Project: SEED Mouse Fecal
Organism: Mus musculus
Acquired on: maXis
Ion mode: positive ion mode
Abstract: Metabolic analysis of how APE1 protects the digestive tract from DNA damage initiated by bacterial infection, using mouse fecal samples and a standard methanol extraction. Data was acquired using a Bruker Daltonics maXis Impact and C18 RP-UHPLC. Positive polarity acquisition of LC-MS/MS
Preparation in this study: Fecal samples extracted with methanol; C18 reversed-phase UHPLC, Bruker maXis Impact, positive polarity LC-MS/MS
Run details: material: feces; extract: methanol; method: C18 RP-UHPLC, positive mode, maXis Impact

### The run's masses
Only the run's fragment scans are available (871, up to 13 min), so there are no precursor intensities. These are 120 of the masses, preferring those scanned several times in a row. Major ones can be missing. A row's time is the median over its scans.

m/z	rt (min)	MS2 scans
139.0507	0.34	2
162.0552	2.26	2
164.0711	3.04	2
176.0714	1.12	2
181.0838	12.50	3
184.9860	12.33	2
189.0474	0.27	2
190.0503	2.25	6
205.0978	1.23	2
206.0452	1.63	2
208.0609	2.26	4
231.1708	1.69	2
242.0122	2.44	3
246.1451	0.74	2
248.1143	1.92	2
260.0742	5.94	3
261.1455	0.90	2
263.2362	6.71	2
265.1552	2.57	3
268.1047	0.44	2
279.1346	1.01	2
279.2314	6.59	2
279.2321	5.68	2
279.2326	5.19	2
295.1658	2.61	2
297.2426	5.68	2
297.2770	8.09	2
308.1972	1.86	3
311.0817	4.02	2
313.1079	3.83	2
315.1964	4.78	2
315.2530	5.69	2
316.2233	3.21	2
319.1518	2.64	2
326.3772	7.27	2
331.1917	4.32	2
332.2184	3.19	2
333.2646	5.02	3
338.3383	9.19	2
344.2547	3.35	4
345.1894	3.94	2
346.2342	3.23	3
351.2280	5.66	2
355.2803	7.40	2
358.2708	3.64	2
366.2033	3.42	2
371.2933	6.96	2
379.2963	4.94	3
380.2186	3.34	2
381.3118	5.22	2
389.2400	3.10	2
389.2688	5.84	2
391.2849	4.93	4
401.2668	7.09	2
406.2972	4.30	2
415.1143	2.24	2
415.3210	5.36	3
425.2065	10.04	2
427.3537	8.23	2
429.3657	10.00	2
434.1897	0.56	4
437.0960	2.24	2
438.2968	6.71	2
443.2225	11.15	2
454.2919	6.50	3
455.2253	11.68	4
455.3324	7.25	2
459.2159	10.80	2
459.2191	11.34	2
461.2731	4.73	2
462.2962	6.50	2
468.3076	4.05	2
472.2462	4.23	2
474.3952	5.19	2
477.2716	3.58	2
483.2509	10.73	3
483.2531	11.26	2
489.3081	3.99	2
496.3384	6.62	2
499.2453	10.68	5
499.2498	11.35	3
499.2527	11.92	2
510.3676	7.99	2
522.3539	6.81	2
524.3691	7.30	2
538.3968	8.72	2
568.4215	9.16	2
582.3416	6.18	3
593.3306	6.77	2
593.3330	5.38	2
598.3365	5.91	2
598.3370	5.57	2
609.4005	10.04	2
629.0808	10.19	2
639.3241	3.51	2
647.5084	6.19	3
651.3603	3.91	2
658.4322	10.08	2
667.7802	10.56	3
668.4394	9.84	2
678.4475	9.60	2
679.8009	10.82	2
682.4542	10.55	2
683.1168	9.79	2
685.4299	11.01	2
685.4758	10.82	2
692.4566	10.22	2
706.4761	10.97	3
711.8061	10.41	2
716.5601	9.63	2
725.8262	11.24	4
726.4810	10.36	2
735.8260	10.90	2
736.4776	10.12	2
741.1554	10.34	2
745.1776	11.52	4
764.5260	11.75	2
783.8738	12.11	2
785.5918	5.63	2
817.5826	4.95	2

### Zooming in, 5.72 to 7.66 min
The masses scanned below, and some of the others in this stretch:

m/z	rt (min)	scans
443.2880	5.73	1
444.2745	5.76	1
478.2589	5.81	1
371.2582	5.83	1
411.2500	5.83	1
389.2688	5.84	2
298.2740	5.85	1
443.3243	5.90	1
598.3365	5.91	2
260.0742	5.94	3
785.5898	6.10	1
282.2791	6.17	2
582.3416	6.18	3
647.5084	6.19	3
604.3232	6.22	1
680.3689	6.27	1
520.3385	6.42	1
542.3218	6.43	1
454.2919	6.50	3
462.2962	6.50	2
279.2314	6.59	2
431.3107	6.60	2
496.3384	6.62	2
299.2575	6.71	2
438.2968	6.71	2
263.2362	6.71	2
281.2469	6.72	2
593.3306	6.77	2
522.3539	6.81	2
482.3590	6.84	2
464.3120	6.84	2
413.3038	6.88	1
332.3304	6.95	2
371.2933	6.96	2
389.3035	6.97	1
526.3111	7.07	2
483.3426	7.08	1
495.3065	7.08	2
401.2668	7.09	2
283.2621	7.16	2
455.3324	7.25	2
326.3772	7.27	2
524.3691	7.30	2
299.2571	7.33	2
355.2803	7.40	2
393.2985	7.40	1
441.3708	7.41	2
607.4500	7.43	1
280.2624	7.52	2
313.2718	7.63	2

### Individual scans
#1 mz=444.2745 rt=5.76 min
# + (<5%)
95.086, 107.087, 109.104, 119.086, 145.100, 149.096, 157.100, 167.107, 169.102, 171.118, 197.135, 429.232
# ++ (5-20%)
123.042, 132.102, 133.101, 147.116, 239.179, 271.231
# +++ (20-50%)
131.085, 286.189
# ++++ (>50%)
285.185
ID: Candidate ion formulas, none certain: C21H38N3O7+ 0.09.

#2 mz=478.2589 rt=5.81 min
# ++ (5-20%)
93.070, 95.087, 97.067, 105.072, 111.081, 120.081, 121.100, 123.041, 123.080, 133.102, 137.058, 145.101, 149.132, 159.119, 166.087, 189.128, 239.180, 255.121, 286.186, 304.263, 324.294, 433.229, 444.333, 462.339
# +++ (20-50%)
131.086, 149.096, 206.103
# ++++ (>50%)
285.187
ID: Likely formula C29H35NO5 ([M+H]+, ion C29H36NO5+). This scan alone may not settle the call.
Fragment ions: 93.070 C7H9+ | 95.087 C7H11+ | 97.067 C6H9O+ | 105.072 C8H9+ | 111.081 C7H11O+ | 120.081 C8H10N+ | 121.100 C9H13+ | 123.080 C8H11O+ | 131.086 C10H11+ | 133.102 C10H13+ | 145.101 C11H13+ | 149.096 C10H13O+ | 149.132 C11H17+ | 159.119 C12H15+ | 166.087 C9H12NO2+ | 189.128 C13H17O+ | 206.103 C8H16NO5+ | 239.180 C18H23+ | 255.121 C13H19O5+ | 285.187 C19H25O2+

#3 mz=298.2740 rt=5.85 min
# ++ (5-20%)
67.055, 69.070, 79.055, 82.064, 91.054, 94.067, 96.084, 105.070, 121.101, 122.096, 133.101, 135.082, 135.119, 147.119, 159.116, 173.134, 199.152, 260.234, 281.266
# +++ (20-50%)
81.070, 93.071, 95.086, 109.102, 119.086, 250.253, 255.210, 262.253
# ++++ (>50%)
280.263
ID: Likely formula C18H35NO2 ([M+H]+, ion C18H36NO2+).
Fragment ions: 67.055 C5H7+ | 69.070 C5H9+ | 79.055 C6H7+ | 81.070 C6H9+ | 82.064 C5H8N+ | 91.054 C7H7+ | 93.071 C7H9+ | 94.067 C6H8N+ | 95.086 C7H11+ | 105.070 C8H9+ | 109.102 C8H13+ | 119.086 C9H11+ | 121.101 C9H13+ | 122.096 C8H12N+ | 133.101 C10H13+ | 135.082 C9H11O+ | 147.119 C11H15+ | 159.116 C12H15+ | 250.253 C17H32N+ (CH4O2 lost) | 262.253 C18H32N+ (2 H2O lost) | 280.263 C18H34NO+ (H2O lost)

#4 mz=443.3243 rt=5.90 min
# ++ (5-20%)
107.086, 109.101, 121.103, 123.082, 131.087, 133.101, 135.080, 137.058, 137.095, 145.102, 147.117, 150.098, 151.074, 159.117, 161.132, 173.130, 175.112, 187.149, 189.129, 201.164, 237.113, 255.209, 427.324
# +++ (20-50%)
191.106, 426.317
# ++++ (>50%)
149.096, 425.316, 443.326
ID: Precursor loses H2O to 425.316. By mass alone: 121.103 C9H13+. Candidate ion formulas, none certain: C22H43N4O5+ 0.30.

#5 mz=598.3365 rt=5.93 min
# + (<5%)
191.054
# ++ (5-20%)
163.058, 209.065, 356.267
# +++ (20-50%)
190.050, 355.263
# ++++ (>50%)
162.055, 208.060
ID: Best ion formula, uncertain: C34H48NO8+. Another ion of the same compound would help confirm this.
Fragment ions: 162.055 C9H8NO2+ | 190.050 C10H8NO3+ | 208.060 C10H10NO4+ | 355.263 C24H35O2+

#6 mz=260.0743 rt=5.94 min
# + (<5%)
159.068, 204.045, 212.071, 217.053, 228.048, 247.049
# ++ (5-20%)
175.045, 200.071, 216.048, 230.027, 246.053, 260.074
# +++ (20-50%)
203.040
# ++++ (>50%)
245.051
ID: Likely formula C14H13NO2S ([M+H]+, ion C14H14NO2S+).
Fragment ions: 200.071 C12H10NO2+ (C2H4S lost) | 212.071 C13H10NO2+ (CH4S lost) | 216.048 C12H10NOS+ (C2H4O lost) | 228.048 C13H10NOS+ (CH4O lost) | 230.027 C12H8NO2S+ (C2H6 lost) | 260.074 C14H14NO2S+ (precursor)

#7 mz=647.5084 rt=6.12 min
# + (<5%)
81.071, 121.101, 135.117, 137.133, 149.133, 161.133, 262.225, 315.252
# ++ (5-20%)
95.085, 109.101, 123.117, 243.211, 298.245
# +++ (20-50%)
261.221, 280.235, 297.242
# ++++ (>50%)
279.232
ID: Best ion formula, uncertain: C36H71O9+.
Fragment ions: 81.071 C6H9+ | 95.085 C7H11+ | 109.101 C8H13+ | 123.117 C9H15+ | 161.133 C12H17+ | 243.211 C18H27+ | 261.221 C18H29O+ | 279.232 C18H31O2+ | 297.242 C18H33O3+

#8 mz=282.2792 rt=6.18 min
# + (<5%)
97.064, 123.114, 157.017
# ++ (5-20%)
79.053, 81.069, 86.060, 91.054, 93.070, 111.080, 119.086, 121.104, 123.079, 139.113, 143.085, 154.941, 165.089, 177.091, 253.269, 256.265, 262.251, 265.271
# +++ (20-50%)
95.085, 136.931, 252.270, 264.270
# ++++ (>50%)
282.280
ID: Composition C18H36NO+; not identified further.
Fragment ions: 79.053 C6H7+ | 81.069 C6H9+ | 86.060 C4H8NO+ | 91.054 C7H7+ | 93.070 C7H9+ | 95.085 C7H11+ | 97.064 C6H9O+ | 111.080 C7H11O+ | 119.086 C9H11+ | 139.113 C9H15O+ | 252.270 C17H34N+ (CH2O lost) | 256.265 C16H34NO+ (C2H2 lost) | 264.270 C18H34N+ (H2O lost) | 282.280 C18H36NO+ (precursor)

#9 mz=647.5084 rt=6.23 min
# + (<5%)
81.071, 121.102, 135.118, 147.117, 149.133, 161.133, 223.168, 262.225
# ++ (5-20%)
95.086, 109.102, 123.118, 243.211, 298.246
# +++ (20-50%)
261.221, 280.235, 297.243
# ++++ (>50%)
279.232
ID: Best ion formula, uncertain: C36H71O9+.
Fragment ions: 95.086 C7H11+ | 109.102 C8H13+ | 123.118 C9H15+ | 135.118 C10H15+ | 161.133 C12H17+ | 243.211 C18H27+ | 261.221 C18H29O+ | 279.232 C18H31O2+ | 297.243 C18H33O3+

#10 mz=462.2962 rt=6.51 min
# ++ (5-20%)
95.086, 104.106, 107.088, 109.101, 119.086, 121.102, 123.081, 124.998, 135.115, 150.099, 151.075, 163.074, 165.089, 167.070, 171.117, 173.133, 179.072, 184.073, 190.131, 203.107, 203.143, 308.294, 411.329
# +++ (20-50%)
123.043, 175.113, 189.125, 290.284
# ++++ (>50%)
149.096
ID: Likely the lipid LPE O-18:3 (C23H44NO6P, [M+H]+). This scan alone may not settle the call.
Fragment ions: 95.086 C7H11+ | 104.106 C5H14NO+ | 109.101 C8H13+ | 119.086 C9H11+ | 121.102 C9H13+ | 123.043 C7H7O2+ | 123.081 C8H11O+ | 135.115 C10H15+ | 149.096 C10H13O+ | 151.075 C9H11O2+ | 163.074 C10H11O2+ | 165.089 C10H13O2+ | 167.070 C9H11O3+ | 171.117 C13H15+ | 173.133 C13H17+ | 175.113 C12H15O+ | 179.072 C10H11O3+ | 184.073 C5H15NO4P+ | 203.107 C13H15O2+ | 203.143 C14H19O+ | 290.284 C20H36N+ | 308.294 C20H38NO+

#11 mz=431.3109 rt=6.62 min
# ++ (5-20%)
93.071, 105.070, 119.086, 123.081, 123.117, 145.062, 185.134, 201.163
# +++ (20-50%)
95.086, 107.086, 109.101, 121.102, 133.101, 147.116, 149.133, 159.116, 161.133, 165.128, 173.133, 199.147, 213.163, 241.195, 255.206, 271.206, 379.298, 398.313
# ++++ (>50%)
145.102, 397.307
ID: Best ion formula, uncertain: C27H43O4+.
Fragment ions: 93.071 C7H9+ | 95.086 C7H11+ | 105.070 C8H9+ | 107.086 C8H11+ | 109.101 C8H13+ | 119.086 C9H11+ | 121.102 C9H13+ | 123.081 C8H11O+ | 123.117 C9H15+ | 133.101 C10H13+ | 145.102 C11H13+ | 147.116 C11H15+ | 149.133 C11H17+ | 159.116 C12H15+ | 161.133 C12H17+ | 165.128 C11H17O+ | 173.133 C13H17+ | 185.134 C14H17+ | 199.147 C15H19+ | 201.163 C15H21+ | 213.163 C16H21+ | 241.195 C18H25+ | 271.206 C19H27O+

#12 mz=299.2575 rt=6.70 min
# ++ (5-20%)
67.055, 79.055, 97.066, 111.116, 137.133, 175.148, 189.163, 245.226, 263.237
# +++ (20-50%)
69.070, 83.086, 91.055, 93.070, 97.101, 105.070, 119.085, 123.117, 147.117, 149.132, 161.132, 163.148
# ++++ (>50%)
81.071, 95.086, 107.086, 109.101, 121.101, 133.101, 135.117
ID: Tentatively the lipid FA 16:1;O ethyl ester (C18H34O3, [M+H]+).
Fragment ions: 67.055 C5H7+ | 69.070 C5H9+ | 79.055 C6H7+ | 81.071 C6H9+ | 83.086 C6H11+ | 91.055 C7H7+ | 93.070 C7H9+ | 95.086 C7H11+ | 97.066 C6H9O+ | 97.101 C7H13+ | 105.070 C8H9+ | 107.086 C8H11+ | 109.101 C8H13+ | 111.116 C8H15+ | 119.085 C9H11+ | 121.101 C9H13+ | 123.117 C9H15+ | 133.101 C10H13+ | 135.117 C10H15+ | 137.133 C10H17+ | 147.117 C11H15+ | 149.132 C11H17+ | 161.132 C12H17+ | 163.148 C12H19+ | 245.226 C18H29+ (3 H2O lost) | 263.237 C18H31O+ (2 H2O lost)

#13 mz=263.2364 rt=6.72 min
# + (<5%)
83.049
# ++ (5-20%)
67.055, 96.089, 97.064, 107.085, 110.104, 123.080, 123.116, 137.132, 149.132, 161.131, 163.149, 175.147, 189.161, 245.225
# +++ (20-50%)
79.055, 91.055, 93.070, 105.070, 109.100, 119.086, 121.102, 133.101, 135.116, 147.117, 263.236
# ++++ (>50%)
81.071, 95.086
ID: Appears at about the same time as scan 12, and the two masses fit one molecule, C18H34O3, as [M+H]+ there and [M+H-2H2O]+ here. So this ion is probably C18H31O+.
Fragment ions: 67.055 C5H7+ | 79.055 C6H7+ | 81.071 C6H9+ | 83.049 C5H7O+ | 91.055 C7H7+ | 93.070 C7H9+ | 95.086 C7H11+ | 97.064 C6H9O+ | 105.070 C8H9+ | 107.085 C8H11+ | 109.100 C8H13+ | 119.086 C9H11+ | 121.102 C9H13+ | 123.080 C8H11O+ | 123.116 C9H15+ | 133.101 C10H13+ | 135.116 C10H15+ | 137.132 C10H17+ | 147.117 C11H15+ | 149.132 C11H17+ | 161.131 C12H17+ | 163.149 C12H19+ | 175.147 C13H19+ (C5H12O lost) | 245.225 C18H29+ (H2O lost) | 263.236 C18H31O+ (precursor)

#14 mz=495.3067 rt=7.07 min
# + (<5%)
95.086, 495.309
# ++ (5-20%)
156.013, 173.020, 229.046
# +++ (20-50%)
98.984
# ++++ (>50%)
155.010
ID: Likely formula C24H47O8P ([M+H]+, ion C24H48O8P+). Likely class: Glycerophospholipids.
Fragment ions: 95.086 C7H11+ | 98.984 H4O4P+ | 155.010 C3H8O5P+ | 173.020 C3H10O6P+ | 229.046 C6H14O7P+ | 495.309 C24H48O8P+ (precursor)

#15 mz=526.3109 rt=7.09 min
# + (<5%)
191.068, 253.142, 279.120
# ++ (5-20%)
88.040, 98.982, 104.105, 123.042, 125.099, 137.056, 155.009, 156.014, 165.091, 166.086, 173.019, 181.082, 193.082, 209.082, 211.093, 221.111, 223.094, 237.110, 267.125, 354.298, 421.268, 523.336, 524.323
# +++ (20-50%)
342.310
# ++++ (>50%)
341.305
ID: Tentatively the lipid LPS 18:0 (C24H48NO9P, [M+H]+).
Fragment ions: 88.040 C3H6NO2+ | 165.091 C10H13O2+ | 166.086 C9H12NO2+ | 209.082 C11H13O4+ | 237.110 C13H17O4+ | 253.142 C14H21O4+ | 267.125 C14H19O5+ | 341.305 C21H41O3+ | 354.298 C21H40NO3+

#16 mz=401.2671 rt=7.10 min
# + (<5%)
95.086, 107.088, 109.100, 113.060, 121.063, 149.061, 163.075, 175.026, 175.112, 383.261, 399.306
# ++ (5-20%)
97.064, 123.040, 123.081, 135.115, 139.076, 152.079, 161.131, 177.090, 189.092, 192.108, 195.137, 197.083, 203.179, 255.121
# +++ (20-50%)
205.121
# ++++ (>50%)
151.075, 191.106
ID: Tentatively 11'-carboxy-gamma-tocotrienol, CC(=CCCC1(C)CCc2cc(O)c(C)c(C)c2O1)CCC=C(C)CCC(=O)O (C25H36O4, [M+H]+). Likely class: Prenol lipids.
Fragment ions: 95.086 C7H11+ | 97.064 C6H9O+ | 109.100 C8H13+ | 113.060 C6H9O2+ | 123.081 C8H11O+ | 135.115 C10H15+ | 139.076 C8H11O2+ | 149.061 C9H9O2+ | 151.075 C9H11O2+ | 161.131 C12H17+ | 163.075 C10H11O2+ | 175.112 C12H15O+ | 177.090 C11H13O2+ | 189.092 C12H13O2+ | 191.106 C12H15O2+ | 195.137 C12H19O2+ | 197.083 C10H13O4+ | 203.179 C15H23+ | 205.121 C13H17O2+ | 383.261 C25H35O3+ (H2O lost)
Possible structures for C25H36O4 [M+H]+ (probability): 11'-carboxy-gamma-tocotrienol, CC(=CCCC1(C)CCc2cc(O)c(C)c(C)c2O1)CCC=C(C)CCC(=O)O 0.54 | none of these 0.46

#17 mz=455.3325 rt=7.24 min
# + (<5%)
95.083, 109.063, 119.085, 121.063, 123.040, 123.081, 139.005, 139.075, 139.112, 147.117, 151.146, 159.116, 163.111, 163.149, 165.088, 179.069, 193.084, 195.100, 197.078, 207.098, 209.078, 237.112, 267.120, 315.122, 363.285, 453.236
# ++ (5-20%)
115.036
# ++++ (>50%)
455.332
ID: Best ion formula, uncertain: C24H48NaO6+. This scan alone may not settle the call.
Fragment ions: 115.036 C3H8NaO3+ | 123.040 C5H8NaO2+ | 123.081 C8H11O+ | 139.112 C9H15O+ | 147.117 C11H15+ | 163.149 C12H19+ | 165.088 C8H14NaO2+ | 197.078 C8H14NaO4+ | 363.285 C21H40NaO3+ (C3H8O3 lost) | 455.332 C24H48NaO6+ (precursor)

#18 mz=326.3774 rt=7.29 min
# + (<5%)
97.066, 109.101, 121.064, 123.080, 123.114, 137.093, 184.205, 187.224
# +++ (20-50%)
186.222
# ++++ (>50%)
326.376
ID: Composition C22H48N+; not identified further. Likely class: Organonitrogen compounds. This scan alone may not settle the call.
Fragment ions: 184.205 C12H26N+ | 186.222 C12H28N+ | 326.376 C22H48N+ (precursor)

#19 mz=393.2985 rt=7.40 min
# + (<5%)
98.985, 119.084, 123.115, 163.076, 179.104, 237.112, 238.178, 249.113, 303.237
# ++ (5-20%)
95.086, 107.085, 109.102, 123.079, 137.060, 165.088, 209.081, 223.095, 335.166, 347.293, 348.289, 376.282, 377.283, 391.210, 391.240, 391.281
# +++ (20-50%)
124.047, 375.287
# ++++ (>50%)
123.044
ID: Likely formula C24H40O4 ([M+H]+, ion C24H41O4+).
Fragment ions: 95.086 C7H11+ | 107.085 C8H11+ | 109.102 C8H13+ | 119.084 C9H11+ | 123.044 C7H7O2+ | 123.079 C8H11O+ | 137.060 C8H9O2+ | 163.076 C10H11O2+ | 209.081 C11H13O4+ | 223.095 C12H15O4+ | 237.112 C13H17O4+ | 347.293 C23H39O2+ (CH2O2 lost) | 375.287 C24H39O3+ (H2O lost)

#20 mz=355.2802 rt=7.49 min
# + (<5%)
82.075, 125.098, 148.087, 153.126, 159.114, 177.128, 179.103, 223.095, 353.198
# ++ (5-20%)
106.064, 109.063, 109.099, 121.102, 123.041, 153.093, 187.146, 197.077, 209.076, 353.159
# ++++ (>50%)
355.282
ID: Composition C21H39O4+; not identified further. This scan alone may not settle the call.

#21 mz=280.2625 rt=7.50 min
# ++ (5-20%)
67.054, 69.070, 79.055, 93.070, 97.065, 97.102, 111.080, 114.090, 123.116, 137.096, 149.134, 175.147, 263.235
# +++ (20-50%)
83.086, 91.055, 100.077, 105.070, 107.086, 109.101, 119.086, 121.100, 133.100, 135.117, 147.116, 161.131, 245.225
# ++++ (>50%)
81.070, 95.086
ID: Tentatively the lipid FA 18:2 amide (C18H33NO, [M+H]+).
Fragment ions: 67.054 C5H7+ | 69.070 C5H9+ | 79.055 C6H7+ | 81.070 C6H9+ | 83.086 C6H11+ | 91.055 C7H7+ | 93.070 C7H9+ | 95.086 C7H11+ | 97.065 C6H9O+ | 97.102 C7H13+ | 100.077 C5H10NO+ | 105.070 C8H9+ | 107.086 C8H11+ | 109.101 C8H13+ | 111.080 C7H11O+ | 114.090 C6H12NO+ | 119.086 C9H11+ | 121.100 C9H13+ | 123.116 C9H15+ | 133.100 C10H13+ | 135.117 C10H15+ | 137.096 C9H13O+ | 147.116 C11H15+ | 149.134 C11H17+ | 245.225 C18H29+ (H2O + NH3 lost) | 263.235 C18H31O+ (NH3 lost)

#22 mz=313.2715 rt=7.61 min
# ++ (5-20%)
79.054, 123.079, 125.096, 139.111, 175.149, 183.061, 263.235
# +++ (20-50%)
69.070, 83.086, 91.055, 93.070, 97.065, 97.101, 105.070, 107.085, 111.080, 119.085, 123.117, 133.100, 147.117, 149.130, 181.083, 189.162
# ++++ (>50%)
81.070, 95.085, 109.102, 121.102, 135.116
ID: Best ion formula, uncertain: C19H37O3+.
Fragment ions: 69.070 C5H9+ | 79.054 C6H7+ | 81.070 C6H9+ | 83.086 C6H11+ | 91.055 C7H7+ | 93.070 C7H9+ | 95.085 C7H11+ | 97.065 C6H9O+ | 97.101 C7H13+ | 105.070 C8H9+ | 107.085 C8H11+ | 109.102 C8H13+ | 111.080 C7H11O+ | 119.085 C9H11+ | 121.102 C9H13+ | 123.079 C8H11O+ | 123.117 C9H15+ | 125.096 C8H13O+ | 133.100 C10H13+ | 135.116 C10H15+ | 139.111 C9H15O+ | 147.117 C11H15+ | 263.235 C18H31O+

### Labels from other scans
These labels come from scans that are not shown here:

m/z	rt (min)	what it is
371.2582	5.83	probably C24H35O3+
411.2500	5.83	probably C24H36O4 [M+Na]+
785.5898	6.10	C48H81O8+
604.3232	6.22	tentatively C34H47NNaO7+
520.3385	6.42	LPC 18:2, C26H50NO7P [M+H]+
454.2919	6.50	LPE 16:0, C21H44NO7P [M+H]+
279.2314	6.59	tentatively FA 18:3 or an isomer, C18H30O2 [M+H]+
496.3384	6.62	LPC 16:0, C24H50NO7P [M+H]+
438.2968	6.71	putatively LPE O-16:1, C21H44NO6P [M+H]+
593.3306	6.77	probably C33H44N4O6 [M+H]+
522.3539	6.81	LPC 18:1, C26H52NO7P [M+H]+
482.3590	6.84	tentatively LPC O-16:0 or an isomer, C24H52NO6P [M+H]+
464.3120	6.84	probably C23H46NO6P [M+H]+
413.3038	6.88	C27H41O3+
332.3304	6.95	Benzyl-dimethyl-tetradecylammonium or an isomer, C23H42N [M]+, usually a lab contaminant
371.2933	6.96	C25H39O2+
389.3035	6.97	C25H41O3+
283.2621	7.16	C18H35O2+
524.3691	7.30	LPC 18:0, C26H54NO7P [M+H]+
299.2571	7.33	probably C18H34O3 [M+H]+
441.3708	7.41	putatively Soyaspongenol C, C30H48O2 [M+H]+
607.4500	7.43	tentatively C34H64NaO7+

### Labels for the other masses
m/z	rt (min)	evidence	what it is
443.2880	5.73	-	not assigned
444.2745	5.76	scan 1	not assigned
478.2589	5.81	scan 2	probably C29H35NO5 [M+H]+
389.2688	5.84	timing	probably [M+H]+ of the molecule that gives 411.2500 (C24H36O4)
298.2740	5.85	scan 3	probably C18H35NO2 [M+H]+
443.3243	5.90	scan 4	not assigned
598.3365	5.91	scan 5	tentatively C34H48NO8+
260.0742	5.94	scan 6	probably C14H13NO2S [M+H]+
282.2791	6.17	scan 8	C18H36NO+
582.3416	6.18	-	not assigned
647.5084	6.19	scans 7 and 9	tentatively C36H71O9+
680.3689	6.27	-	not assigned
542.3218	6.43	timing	probably [M+Na]+ of the molecule that gives 520.3385 (LPC 18:2)
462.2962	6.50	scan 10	likely LPE O-18:3, C23H44NO6P [M+H]+
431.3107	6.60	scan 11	tentatively C27H43O4+
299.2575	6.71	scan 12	tentatively FA 16:1;O ethyl ester, C18H34O3 [M+H]+
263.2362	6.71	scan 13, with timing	probably [M+H-2H2O]+ of the molecule that gives 299.2575 (tentatively FA 16:1;O ethyl ester)
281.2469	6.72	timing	probably [M+H-H2O]+ of the molecule that gives 299.2575 (tentatively FA 16:1;O ethyl ester)
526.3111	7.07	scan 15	tentatively LPS 18:0, C24H48NO9P [M+H]+
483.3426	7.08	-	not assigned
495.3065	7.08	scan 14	probably C24H47O8P [M+H]+
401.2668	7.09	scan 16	tentatively 11'-carboxy-gamma-tocotrienol, C25H36O4 [M+H]+
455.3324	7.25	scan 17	tentatively C24H48NaO6+
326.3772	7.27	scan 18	probably C22H48N+
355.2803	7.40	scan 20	probably C21H39O4+
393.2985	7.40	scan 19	probably C24H40O4 [M+H]+
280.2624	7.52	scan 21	tentatively FA 18:2 amide, C18H33NO [M+H]+
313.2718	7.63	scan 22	tentatively C19H37O3+

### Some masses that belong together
- At 5.83 min, 2 masses probably come from one molecule, C24H36O4: 411.2500 [M+Na]+ and 389.2688 [M+H]+.
- At 6.42 min, 2 masses probably come from one molecule, LPC 18:2 (C26H50NO7P): 520.3385 [M+H]+ and 542.3218 [M+Na]+.
- At 6.71 min, 3 masses probably come from one molecule, tentatively FA 16:1;O ethyl ester (C18H34O3): 299.2575 [M+H]+, 281.2469 [M+H-H2O]+ and 263.2362 [M+H-2H2O]+.